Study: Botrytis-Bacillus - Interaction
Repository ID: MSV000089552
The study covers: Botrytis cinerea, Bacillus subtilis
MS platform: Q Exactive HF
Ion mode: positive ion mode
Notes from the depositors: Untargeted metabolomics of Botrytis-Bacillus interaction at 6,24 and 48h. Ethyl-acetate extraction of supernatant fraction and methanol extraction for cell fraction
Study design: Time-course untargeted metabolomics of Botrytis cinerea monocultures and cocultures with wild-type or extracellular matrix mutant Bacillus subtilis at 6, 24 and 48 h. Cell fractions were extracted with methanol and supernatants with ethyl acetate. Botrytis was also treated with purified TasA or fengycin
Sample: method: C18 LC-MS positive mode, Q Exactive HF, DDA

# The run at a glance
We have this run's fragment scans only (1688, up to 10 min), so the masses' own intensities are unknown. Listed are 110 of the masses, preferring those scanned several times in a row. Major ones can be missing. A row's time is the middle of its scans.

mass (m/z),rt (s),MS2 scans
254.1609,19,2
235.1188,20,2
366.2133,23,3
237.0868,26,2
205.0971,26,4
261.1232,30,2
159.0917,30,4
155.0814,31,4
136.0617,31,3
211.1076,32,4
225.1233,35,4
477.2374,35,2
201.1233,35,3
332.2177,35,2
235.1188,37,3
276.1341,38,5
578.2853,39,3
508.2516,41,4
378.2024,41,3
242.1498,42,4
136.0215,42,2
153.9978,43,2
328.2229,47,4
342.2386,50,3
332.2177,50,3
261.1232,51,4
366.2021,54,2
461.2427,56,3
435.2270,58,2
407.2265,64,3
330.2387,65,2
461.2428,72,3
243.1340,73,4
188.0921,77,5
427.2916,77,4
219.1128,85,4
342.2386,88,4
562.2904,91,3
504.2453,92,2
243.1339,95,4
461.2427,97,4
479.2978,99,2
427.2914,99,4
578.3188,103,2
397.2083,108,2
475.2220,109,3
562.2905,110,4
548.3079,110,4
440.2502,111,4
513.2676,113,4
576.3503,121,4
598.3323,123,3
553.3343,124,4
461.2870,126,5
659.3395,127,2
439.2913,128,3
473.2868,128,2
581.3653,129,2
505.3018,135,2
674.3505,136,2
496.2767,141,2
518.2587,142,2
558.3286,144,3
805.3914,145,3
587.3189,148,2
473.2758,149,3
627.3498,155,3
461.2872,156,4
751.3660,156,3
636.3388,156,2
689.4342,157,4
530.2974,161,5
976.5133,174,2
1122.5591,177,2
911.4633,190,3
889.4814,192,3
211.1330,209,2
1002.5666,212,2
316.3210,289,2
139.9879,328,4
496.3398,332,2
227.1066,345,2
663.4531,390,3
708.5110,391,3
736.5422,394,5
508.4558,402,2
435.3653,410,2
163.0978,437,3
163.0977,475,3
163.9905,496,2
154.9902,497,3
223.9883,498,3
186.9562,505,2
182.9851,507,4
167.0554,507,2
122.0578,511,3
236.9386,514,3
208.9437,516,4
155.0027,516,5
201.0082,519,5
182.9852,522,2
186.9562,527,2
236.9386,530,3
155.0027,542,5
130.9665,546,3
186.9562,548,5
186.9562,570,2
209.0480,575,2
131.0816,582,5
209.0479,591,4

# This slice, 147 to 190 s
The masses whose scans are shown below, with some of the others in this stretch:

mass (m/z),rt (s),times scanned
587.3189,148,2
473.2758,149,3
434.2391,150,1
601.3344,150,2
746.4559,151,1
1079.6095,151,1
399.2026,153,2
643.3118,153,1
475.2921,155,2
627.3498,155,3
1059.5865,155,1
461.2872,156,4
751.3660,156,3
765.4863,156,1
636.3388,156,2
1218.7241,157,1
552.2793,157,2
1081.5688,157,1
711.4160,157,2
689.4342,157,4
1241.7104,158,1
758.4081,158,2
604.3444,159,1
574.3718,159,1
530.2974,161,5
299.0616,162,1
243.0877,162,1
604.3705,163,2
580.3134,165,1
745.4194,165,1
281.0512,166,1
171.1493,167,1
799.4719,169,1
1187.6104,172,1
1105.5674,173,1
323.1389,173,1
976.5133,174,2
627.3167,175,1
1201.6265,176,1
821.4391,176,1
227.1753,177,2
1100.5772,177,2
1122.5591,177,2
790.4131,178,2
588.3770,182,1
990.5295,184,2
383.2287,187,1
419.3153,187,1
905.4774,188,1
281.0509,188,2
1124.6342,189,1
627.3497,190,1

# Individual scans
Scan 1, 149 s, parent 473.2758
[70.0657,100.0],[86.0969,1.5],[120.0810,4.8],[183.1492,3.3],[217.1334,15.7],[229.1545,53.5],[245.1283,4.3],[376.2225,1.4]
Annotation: Composition C25H37N4O5+; not identified further. Class: Polypeptides.
Peak assignments: 70.0657: C4H8N+ | 120.0810: C8H10N+ | 217.1334: C13H17N2O+ | 229.1545: C11H21N2O3+ | 245.1283: C14H17N2O2+

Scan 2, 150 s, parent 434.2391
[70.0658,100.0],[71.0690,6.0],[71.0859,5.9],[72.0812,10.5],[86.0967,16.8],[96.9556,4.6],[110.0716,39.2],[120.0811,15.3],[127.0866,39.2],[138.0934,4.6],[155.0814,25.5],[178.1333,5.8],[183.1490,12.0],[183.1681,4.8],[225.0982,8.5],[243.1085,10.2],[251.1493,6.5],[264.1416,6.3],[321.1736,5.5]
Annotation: Small ions: 155.0814 C7H11N2O2+, 127.0866 C6H11N2O+, 120.0811 C8H10N+, 110.0716 C5H8N3+, 86.0967 C5H12N+, 72.0812 C4H10N+, 71.0859 C5H11+.

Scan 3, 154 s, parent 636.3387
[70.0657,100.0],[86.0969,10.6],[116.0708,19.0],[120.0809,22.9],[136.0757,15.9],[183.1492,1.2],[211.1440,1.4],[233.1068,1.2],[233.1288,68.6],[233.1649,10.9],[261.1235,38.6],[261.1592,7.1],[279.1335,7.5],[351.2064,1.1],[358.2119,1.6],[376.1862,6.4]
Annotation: Ion C34H46N5O7+, likely [M+H]+ of C34H45N5O7; structure open.
Peak assignments: 70.0657: C4H8N+ | 86.0969: C5H12N+ | 116.0708: C5H10NO2+ | 120.0809: C8H10N+ | 136.0757: C8H10NO+ | 233.1288: C13H17N2O2+ | 233.1649: C14H21N2O+ | 261.1235: C14H17N2O3+ | 261.1592: C15H21N2O2+ | 279.1335: C14H19N2O4+ | 376.1862: C19H26N3O5+
Structure candidates for C34H45N5O7 [M+H]+, most likely first: 0.07 CCC(C)C(NC(=O)C(N)Cc1ccccc1)C(=O)N1CCCC1C(=O)NC(Cc1ccc(O)cc1)C(=O)N1CCCC1C(=O)O (in silico) | 0.03 CC(C)CC(NC(=O)C(N)Cc1ccccc1)C(=O)N1CCCC1C(=O)NC(Cc1ccc(O)cc1)C(=O)N1CCCC1C(=O)O (in silico) | 0.90 something else

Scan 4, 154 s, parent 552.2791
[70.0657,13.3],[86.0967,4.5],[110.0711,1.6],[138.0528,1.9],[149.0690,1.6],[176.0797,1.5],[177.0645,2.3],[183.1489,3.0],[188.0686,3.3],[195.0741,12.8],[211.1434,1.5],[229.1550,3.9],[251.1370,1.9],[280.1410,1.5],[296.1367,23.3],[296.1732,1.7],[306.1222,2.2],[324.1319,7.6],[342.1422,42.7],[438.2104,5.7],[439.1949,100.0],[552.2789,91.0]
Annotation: Ion C27H39N5NaO6+, likely [M+Na]+ of C27H39N5O6; structure open.
Peak assignments: 70.0657: C4H8N+ | 86.0967: C5H12N+ | 195.0741: C7H12N2NaO3+ | 296.1367: C15H19N3NaO2+ | 324.1319: C16H19N3NaO3+ | 439.1949: C21H28N4NaO5+ | 552.2789: precursor
Structure candidates for C27H39N5O6 [M+Na]+, most likely first: 0.07 CCC(C)C(NC(=O)C1CCCN1C(=O)C(Cc1ccccc1)NC(=O)CNC(=O)C1CCCN1)C(=O)O (in silico) | 0.04 CCC(C)C(NC(=O)C1CCCN1C(=O)C(Cc1ccccc1)NC(=O)C1CCCN1C(=O)CN)C(=O)O | 0.03 CC(C)CC(NC(=O)C1CCCN1C(=O)C(Cc1ccccc1)NC(=O)CNC(=O)C1CCCN1)C(=O)O (in silico) | 0.86 something else

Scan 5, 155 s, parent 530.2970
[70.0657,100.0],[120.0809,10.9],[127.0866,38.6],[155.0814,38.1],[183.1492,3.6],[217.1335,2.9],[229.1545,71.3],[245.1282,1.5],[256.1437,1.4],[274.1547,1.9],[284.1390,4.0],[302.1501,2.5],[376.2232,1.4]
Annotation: Comes out with scan 4, and the two masses fit one molecule, C27H39N5O6, as [M+Na]+ there and [M+H]+ here. That would make the ion C27H40N5O6+.
Peak assignments: 70.0657: C4H8N+ | 120.0809: C8H10N+ | 127.0866: C6H11N2O+ | 155.0814: C7H11N2O2+ | 229.1545: C11H21N2O3+ | 284.1390: C16H18N3O2+

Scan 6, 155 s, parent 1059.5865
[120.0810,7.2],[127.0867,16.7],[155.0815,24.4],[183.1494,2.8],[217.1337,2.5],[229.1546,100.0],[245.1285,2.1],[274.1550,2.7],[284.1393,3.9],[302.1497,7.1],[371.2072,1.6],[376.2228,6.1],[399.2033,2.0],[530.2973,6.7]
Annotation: Composition C54H79N10O12+; not identified further.
Peak assignments: 120.0810: C8H10N+ | 127.0867: C6H11N2O+ | 155.0815: C7H11N2O2+ | 229.1546: C11H21N2O3+ | 302.1497: C16H20N3O3+ | 376.2228: C20H30N3O4+

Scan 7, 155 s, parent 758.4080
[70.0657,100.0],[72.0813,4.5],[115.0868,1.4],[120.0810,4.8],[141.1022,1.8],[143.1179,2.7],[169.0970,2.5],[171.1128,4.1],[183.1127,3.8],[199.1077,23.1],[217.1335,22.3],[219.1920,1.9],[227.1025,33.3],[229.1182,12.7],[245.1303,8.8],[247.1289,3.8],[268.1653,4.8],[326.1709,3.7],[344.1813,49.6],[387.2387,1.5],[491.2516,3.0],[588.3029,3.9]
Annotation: Ion C37H56N7O10+, likely [M+H]+ of C37H55N7O10; structure open.
Peak assignments: 70.0657: C4H8N+ | 72.0813: C4H10N+ | 120.0810: C8H10N+ | 171.1128: C8H15N2O2+ | 199.1077: C9H15N2O3+ | 217.1335: C13H17N2O+ | 227.1025: C10H15N2O4+ | 229.1182: C10H17N2O4+ | 268.1653: C13H22N3O3+ | 344.1813: C15H26N3O6+
Structure candidates for C37H55N7O10 [M+H]+, most likely first: 0.19 CC(NC(=O)C(N)C(C)C)C(=O)N1CCCC1C(=O)NC(Cc1ccccc1)C(=O)N1CCCC1C(=O)NC(CCC(=O)O)C(=O)NC(C(=O)O)C(C)C (in silico) | 0.81 something else

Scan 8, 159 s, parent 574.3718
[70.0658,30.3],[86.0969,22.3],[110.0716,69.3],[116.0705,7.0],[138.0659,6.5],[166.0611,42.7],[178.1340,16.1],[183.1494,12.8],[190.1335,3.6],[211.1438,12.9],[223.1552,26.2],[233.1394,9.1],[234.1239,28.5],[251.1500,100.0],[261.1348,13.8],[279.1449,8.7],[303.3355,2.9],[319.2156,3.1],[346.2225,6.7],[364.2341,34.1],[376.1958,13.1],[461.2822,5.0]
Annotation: Ion C29H48N7O5+, likely [M+H]+ of C29H47N7O5; structure open. Class: Carboxylic acids and derivatives.
Peak assignments: 70.0658: C4H8N+ | 86.0969: C5H12N+ | 110.0716: C5H8N3+ | 116.0705: C5H10NO2+ | 138.0659: C6H8N3O+ | 166.0611: C7H8N3O2+ | 178.1340: C10H16N3+ | 183.1494: C10H19N2O+ | 211.1438: C11H19N2O2+ | 234.1239: C12H16N3O2+ | 251.1500: C12H19N4O2+ | 261.1348: C13H17N4O2+ | 279.1449: C13H19N4O3+ | 364.2341: C18H30N5O3+

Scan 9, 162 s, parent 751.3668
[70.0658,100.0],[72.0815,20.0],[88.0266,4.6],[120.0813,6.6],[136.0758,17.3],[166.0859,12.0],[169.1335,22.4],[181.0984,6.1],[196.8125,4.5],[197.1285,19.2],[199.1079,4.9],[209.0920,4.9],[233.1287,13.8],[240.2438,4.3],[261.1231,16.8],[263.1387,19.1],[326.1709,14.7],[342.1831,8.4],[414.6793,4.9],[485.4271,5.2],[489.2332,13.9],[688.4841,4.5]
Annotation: [M+H]+ of C38H50N6O10; a weak lead is CC(C)C(NC(=O)C1CCCN1C(=O)C(N)Cc1ccc(O)cc1)C(=O)NC(CCC(=O)O)C(=O)N1CCCC1C(=O)NC(Cc1ccccc1)C(=O)O or something close to it.
Peak assignments: 70.0658: C4H8N+ | 72.0815: C4H10N+ | 120.0813: C8H10N+ | 136.0758: C8H10NO+ | 166.0859: C9H12NO2+ | 169.1335: C9H17N2O+ | 181.0984: C9H13N2O2+ | 197.1285: C10H17N2O2+ | 199.1079: C9H15N2O3+ | 209.0920: C10H13N2O3+ | 233.1287: C13H17N2O2+ | 240.2438: C14H30N3+ | 261.1231: C14H17N2O3+ | 263.1387: C14H19N2O3+ | 326.1709: C15H24N3O5+ | 489.2332: C21H35N3O10+•

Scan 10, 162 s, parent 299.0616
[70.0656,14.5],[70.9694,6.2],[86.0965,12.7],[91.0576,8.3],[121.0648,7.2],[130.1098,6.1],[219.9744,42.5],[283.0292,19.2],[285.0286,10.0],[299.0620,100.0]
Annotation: Tentative composition C12H16N2O3PS+. A better scan would help confirm this.
Peak assignments: 70.0656: C4H8N+ | 86.0965: C5H12N+ | 91.0576: C4H11S+ | 299.0620: precursor
Structure candidates for C12H15N2O3PS [M+H]+, most likely first: 0.30 Quinalphos, CCOP(=S)(OCC)Oc1cnc2ccccc2n1 | 0.70 something else

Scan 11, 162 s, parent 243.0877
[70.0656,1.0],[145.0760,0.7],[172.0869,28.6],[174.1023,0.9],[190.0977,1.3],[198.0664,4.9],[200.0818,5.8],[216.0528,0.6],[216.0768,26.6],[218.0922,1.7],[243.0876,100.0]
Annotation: lumichrome, C12H10N4O2, [M+H]+, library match (level 2). SMILES Cc1cc2nc3nc(O)nc(O)c3nc2cc1C.
Peak assignments: 172.0869: C10H10N3+ (loss of C2HNO2) | 198.0664: C11H8N3O+ (loss of CH3NO) | 200.0818: C11H10N3O+ (loss of HNCO) | 216.0768: C11H10N3O2+ (loss of HCN) | 243.0876: precursor

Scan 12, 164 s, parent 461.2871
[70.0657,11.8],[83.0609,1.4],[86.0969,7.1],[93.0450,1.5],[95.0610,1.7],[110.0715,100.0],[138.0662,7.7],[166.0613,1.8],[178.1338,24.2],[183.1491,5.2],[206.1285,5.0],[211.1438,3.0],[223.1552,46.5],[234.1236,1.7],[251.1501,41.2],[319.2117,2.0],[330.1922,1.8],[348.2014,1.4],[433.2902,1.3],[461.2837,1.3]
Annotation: Small ions: 138.0662 C6H8N3O+, 110.0715 C5H8N3+, 86.0969 C5H12N+. Formula candidates: C23H37N6O4+, score 0.22.

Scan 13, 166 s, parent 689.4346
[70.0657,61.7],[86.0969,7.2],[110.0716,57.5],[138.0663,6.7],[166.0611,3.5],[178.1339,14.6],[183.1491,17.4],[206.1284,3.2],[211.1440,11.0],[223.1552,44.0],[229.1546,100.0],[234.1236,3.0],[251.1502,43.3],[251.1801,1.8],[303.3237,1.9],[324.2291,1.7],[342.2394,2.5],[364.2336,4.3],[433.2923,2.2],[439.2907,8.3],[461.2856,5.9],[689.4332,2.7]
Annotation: [M+H]+ of C34H56N8O7; a weak lead is CC(C)CC(NC(=O)C1CCCN1C(=O)C(CC(C)C)NC(=O)C1CCCN1C(=O)C(CC(C)C)NC(=O)C(N)Cc1cnc[nH]1)C(=O)O or something close to it.
Peak assignments: 70.0657: C4H8N+ | 86.0969: C5H12N+ | 110.0716: C5H8N3+ | 138.0663: C6H8N3O+ | 178.1339: C10H16N3+ | 183.1491: C10H19N2O+ | 211.1440: C11H19N2O2+ | 229.1546: C11H21N2O3+ | 364.2336: C17H34NO7+ | 689.4332: precursor
Structure candidates for C34H56N8O7 [M+H]+, most likely first: 0.31 CC(C)CC(NC(=O)C1CCCN1C(=O)C(CC(C)C)NC(=O)C1CCCN1C(=O)C(CC(C)C)NC(=O)C(N)Cc1cnc[nH]1)C(=O)O | 0.04 CC(C)CC(N)C(=O)NC(Cc1cnc[nH]1)C(=O)NC(CC(C)C)C(=O)N1CCCC1C(=O)NC(CC(C)C)C(=O)N1CCCC1C(=O)O | 0.65 something else

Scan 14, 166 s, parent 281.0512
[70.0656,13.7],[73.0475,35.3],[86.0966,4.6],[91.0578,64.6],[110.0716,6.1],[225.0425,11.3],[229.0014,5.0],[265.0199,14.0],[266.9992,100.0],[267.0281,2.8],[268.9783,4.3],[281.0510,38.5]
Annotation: Likely siloxane background ion.

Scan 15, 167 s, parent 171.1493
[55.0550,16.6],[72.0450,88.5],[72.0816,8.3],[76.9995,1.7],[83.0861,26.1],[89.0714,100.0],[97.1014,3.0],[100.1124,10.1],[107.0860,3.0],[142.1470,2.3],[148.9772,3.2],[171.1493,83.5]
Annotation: Ion C9H19N2O+, likely [M+H]+ of C9H18N2O; structure open.
Peak assignments: 55.0550: C4H7+ | 72.0450: C3H6NO+ (loss of C6H13N) | 72.0816: C4H10N+ (loss of C5H9NO) | 83.0861: C6H11+ (loss of C3H8N2O) | 89.0714: C3H9N2O+ (loss of C6H10) | 100.1124: C6H14N+ (loss of C3H5NO) | 171.1493: precursor
Structure candidates for C9H18N2O [M+H]+, most likely first: 0.28 3-Cyclohexyl-1,1-dimethylurea, CN(C)C(=O)NC1CCCCC1 | 0.72 something else

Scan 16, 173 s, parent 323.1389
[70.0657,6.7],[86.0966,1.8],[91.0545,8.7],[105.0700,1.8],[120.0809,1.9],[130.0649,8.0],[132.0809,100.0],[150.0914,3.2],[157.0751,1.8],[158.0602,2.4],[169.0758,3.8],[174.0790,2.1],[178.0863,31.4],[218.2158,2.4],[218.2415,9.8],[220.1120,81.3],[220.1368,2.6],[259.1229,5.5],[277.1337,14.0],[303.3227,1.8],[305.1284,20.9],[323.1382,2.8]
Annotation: Ion C19H19N2O3+, likely [M+H]+ of C19H18N2O3; structure open.
Peak assignments: 70.0657: C4H8N+ | 91.0545: C7H7+ | 130.0649: C9H8N+ | 132.0809: C9H10N+ | 178.0863: C10H12NO2+ | 220.1120: C16H14N+ | 259.1229: C18H15N2+ (loss of CH2O2 + H2O) | 277.1337: C18H17N2O+ (loss of CH2O2) | 305.1284: C19H17N2O2+ (loss of H2O) | 323.1382: precursor
Structure candidates for C19H18N2O3 [M+H]+, most likely first: 0.19 O=C(CNC(Cc1ccccc1)C(=O)O)c1c[nH]c2ccccc12 (in silico) | 0.81 something else

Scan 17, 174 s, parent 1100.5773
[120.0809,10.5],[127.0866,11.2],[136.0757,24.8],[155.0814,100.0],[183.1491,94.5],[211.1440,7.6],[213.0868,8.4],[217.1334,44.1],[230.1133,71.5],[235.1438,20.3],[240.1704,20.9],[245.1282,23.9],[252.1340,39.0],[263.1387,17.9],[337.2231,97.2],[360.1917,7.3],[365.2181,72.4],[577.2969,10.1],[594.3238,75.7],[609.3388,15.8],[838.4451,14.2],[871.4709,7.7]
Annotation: [M+H]+ of C55H77N11O13; a weak lead is CCC(C)C(NC(=O)C1CCCN1C(=O)CNC(=O)C1CCCN1C(=O)C(Cc1ccccc1)NC(=O)C1CCCN1C(=O)C(Cc1ccc(O)cc1)NC(=O)C(N)C(C)C)C(=O)N1CCCC1C(=O)NC(CC(N)=O)C(=O)O or something close to it.
Peak assignments: 120.0809: C8H10N+ | 127.0866: C6H11N2O+ | 136.0757: C8H10NO+ | 155.0814: C7H11N2O2+ | 183.1491: C10H19N2O+ | 211.1440: C11H19N2O2+ | 213.0868: C9H13N2O4+ | 217.1334: C13H17N2O+ | 230.1133: C9H16N3O4+ | 235.1438: C13H19N2O2+ | 240.1704: C12H22N3O2+ | 245.1282: C14H17N2O2+ | 252.1340: C12H18N3O3+ | 263.1387: C14H19N2O3+ | 360.1917: C19H26N3O4+
Structure candidates for C55H77N11O13 [M+H]+, most likely first: 0.20 CCC(C)C(NC(=O)C1CCCN1C(=O)CNC(=O)C1CCCN1C(=O)C(Cc1ccccc1)NC(=O)C1CCCN1C(=O)C(Cc1ccc(O)cc1)NC(=O)C(N)C(C)C)C(=O)N1CCCC1C(=O)NC(CC(N)=O)C(=O)O | 0.80 something else

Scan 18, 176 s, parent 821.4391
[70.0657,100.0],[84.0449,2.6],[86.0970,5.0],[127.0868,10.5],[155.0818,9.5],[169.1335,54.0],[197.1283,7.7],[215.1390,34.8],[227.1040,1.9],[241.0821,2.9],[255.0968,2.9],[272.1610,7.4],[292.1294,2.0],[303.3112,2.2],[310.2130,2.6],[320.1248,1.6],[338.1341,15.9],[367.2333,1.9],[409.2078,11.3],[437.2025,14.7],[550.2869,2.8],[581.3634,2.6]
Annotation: Ion C38H61N8O12+, likely [M+H]+ of C38H60N8O12; structure open.
Peak assignments: 70.0657: C4H8N+ | 86.0970: C5H12N+ | 127.0868: C6H11N2O+ | 155.0818: C7H11N2O2+ | 169.1335: C9H17N2O+ | 197.1283: C10H17N2O2+ | 215.1390: C10H19N2O3+ | 272.1610: C12H22N3O4+
Structure candidates for C38H60N8O12 [M+H]+, most likely first: 0.19 CC(C)CC(NC(=O)C(NC(=O)C1CCCN1C(=O)C(CCC(=O)O)NC(=O)C1CCC(=O)N1)C(C)C)C(=O)NCC(=O)N1CCCC1C(=O)NC(C(=O)O)C(C)C (in silico) | 0.81 something else

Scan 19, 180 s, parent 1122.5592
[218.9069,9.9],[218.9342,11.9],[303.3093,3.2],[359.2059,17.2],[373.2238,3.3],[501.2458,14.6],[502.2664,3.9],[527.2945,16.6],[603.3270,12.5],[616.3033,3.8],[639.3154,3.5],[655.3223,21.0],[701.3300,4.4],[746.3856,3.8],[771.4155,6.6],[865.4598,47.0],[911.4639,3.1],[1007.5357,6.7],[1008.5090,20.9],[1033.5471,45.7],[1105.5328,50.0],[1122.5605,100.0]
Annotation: Comes out with scan 17, and together they fit one molecule, C55H77N11O13, as [M+H]+ there and [M+Na]+ here. That would make the ion C55H77N11NaO13+.
Peak assignments: 373.2238: C20H29N4O3+ | 1105.5328: C55H74N10NaO13+ (loss of NH3) | 1122.5605: precursor

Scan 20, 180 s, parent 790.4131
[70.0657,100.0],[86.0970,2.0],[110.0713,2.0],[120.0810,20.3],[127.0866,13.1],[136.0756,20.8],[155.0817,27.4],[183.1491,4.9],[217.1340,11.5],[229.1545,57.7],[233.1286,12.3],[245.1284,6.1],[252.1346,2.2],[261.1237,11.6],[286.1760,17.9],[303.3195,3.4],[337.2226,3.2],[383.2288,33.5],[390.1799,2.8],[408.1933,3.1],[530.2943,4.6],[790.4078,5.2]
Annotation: [M+H]+ of C41H55N7O9; a weak lead is CCC(C)C(NC(=O)C1CCCN1C(=O)CNC(=O)C1CCCN1C(=O)C(Cc1ccccc1)NC(=O)C1CCCN1C(=O)C(N)Cc1ccc(O)cc1)C(=O)O or something close to it.
Peak assignments: 70.0657: C4H8N+ | 120.0810: C8H10N+ | 127.0866: C6H11N2O+ | 136.0756: C8H10NO+ | 155.0817: C7H11N2O2+ | 183.1491: C10H19N2O+ | 217.1340: C13H17N2O+ | 229.1545: C11H21N2O3+ | 233.1286: C13H17N2O2+ | 245.1284: C14H17N2O2+ | 261.1237: C14H17N2O3+ | 286.1760: C13H24N3O4+ | 530.2943: C22H40N7O8+ | 790.4078: precursor

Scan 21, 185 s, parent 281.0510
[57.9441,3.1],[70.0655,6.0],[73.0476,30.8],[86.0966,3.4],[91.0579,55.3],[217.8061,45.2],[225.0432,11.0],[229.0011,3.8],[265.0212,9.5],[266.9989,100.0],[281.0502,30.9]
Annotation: Likely siloxane background ion.

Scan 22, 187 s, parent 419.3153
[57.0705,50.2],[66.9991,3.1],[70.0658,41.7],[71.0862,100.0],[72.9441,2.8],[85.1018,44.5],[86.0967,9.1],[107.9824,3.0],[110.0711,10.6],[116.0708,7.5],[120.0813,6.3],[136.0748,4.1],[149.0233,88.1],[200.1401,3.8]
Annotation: Small ions: 149.0233 C8H5O3+, 120.0813 C8H10N+, 116.0708 C5H10NO2+, 110.0711 C5H8N3+, 86.0967 C5H12N+, 85.1018 C6H13+.

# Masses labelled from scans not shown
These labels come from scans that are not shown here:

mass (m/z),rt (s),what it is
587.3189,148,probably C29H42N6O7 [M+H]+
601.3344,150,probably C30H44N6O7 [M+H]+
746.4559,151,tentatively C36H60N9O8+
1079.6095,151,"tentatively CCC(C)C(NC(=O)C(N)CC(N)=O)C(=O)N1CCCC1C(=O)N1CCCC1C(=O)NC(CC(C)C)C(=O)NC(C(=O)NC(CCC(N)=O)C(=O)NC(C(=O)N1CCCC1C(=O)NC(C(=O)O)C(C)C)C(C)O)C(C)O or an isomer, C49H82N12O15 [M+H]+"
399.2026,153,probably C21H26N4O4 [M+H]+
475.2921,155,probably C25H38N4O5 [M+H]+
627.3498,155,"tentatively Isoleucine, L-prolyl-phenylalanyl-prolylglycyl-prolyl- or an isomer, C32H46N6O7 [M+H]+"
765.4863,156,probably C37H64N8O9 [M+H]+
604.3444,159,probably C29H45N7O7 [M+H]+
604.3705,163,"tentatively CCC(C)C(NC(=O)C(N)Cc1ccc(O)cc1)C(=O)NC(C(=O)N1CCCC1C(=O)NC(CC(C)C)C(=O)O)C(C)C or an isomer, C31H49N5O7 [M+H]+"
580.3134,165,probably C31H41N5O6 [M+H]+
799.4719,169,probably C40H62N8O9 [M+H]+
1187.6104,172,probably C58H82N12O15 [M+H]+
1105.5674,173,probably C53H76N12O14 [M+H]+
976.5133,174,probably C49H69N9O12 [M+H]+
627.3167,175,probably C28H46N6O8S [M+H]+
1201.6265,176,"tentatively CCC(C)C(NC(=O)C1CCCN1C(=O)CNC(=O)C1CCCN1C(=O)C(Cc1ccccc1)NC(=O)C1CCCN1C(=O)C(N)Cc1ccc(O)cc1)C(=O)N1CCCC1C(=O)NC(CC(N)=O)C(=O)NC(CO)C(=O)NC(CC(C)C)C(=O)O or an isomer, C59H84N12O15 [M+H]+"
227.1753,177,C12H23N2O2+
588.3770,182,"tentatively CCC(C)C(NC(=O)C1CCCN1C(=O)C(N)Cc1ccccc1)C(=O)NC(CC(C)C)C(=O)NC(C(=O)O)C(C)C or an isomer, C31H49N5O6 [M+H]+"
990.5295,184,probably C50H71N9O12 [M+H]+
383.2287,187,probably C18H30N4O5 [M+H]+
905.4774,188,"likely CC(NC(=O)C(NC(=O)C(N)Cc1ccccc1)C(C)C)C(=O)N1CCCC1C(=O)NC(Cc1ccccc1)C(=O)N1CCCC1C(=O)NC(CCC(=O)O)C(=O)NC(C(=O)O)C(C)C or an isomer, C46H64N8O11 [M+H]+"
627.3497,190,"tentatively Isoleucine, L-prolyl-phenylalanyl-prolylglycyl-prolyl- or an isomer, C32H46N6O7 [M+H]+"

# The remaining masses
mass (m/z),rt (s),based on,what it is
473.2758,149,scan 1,C25H37N4O5+
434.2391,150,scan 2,unassigned
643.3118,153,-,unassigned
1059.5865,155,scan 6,C54H79N10O12+
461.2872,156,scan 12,unassigned
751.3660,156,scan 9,"tentatively CC(C)C(NC(=O)C1CCCN1C(=O)C(N)Cc1ccc(O)cc1)C(=O)NC(CCC(=O)O)C(=O)N1CCCC1C(=O)NC(Cc1ccccc1)C(=O)O or an isomer, C38H50N6O10 [M+H]+"
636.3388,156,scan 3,probably C34H45N5O7 [M+H]+
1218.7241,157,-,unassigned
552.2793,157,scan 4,probably C27H39N5O6 [M+Na]+
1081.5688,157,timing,probably [2M+Na]+ of the molecule that gives 552.2793 (C27H39N5O6)
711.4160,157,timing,probably [M+Na]+ of the molecule that gives 689.4342 (C34H56N8O7)
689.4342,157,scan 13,"tentatively CC(C)CC(NC(=O)C1CCCN1C(=O)C(CC(C)C)NC(=O)C1CCCN1C(=O)C(CC(C)C)NC(=O)C(N)Cc1cnc[nH]1)C(=O)O or an isomer, C34H56N8O7 [M+H]+"
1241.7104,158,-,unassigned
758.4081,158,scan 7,probably C37H55N7O10 [M+H]+
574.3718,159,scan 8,probably C29H47N7O5 [M+H]+
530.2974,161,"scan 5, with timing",probably [M+H]+ of the molecule that gives 552.2793 (C27H39N5O6)
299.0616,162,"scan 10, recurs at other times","tentatively C12H16N2O3PS+ (perhaps background, or a peak's tail)"
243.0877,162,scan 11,"putatively lumichrome, C12H10N4O2 [M+H]+"
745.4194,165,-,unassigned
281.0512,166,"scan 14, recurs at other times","probably a siloxane background ion (perhaps background, or a peak's tail)"
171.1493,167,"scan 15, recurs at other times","probably C9H18N2O [M+H]+ (perhaps background, or a peak's tail)"
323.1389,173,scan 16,probably C19H18N2O3 [M+H]+
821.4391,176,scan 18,probably C38H60N8O12 [M+H]+
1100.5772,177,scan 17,"tentatively CCC(C)C(NC(=O)C1CCCN1C(=O)CNC(=O)C1CCCN1C(=O)C(Cc1ccccc1)NC(=O)C1CCCN1C(=O)C(Cc1ccc(O)cc1)NC(=O)C(N)C(C)C)C(=O)N1CCCC1C(=O)NC(CC(N)=O)C(=O)O or an isomer, C55H77N11O13 [M+H]+"
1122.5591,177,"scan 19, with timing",probably [M+Na]+ of the molecule that gives 1100.5772 (C55H77N11O13)
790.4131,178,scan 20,"tentatively CCC(C)C(NC(=O)C1CCCN1C(=O)CNC(=O)C1CCCN1C(=O)C(Cc1ccccc1)NC(=O)C1CCCN1C(=O)C(N)Cc1ccc(O)cc1)C(=O)O or an isomer, C41H55N7O9 [M+H]+"
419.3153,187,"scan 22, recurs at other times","unassigned (perhaps background, or a peak's tail)"
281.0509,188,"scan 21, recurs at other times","probably a siloxane background ion (perhaps background, or a peak's tail)"
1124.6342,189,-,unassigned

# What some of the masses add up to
- At 157 s, 3 masses probably come from one molecule, C27H39N5O6: 552.2793 [M+Na]+, 530.2974 [M+H]+ and 1081.5688 [2M+Na]+.
- At 157 s, 2 masses probably come from one molecule, tentatively CC(C)CC(NC(=O)C1CCCN1C(=O)C(CC(C)C)NC(=O)C1CCCN1C(=O)C(CC(C)C)NC(=O)C(N)Cc1cnc[nH]1)C(=O)O or an isomer (C34H56N8O7): 689.4342 [M+H]+ and 711.4160 [M+Na]+.
- At 177 s, 2 masses probably come from one molecule, tentatively CCC(C)C(NC(=O)C1CCCN1C(=O)CNC(=O)C1CCCN1C(=O)C(Cc1ccccc1)NC(=O)C1CCCN1C(=O)C(Cc1ccc(O)cc1)NC(=O)C(N)C(C)C)C(=O)N1CCCC1C(=O)NC(CC(N)=O)C(=O)O or an isomer (C55H77N11O13): 1100.5772 [M+H]+ and 1122.5591 [M+Na]+.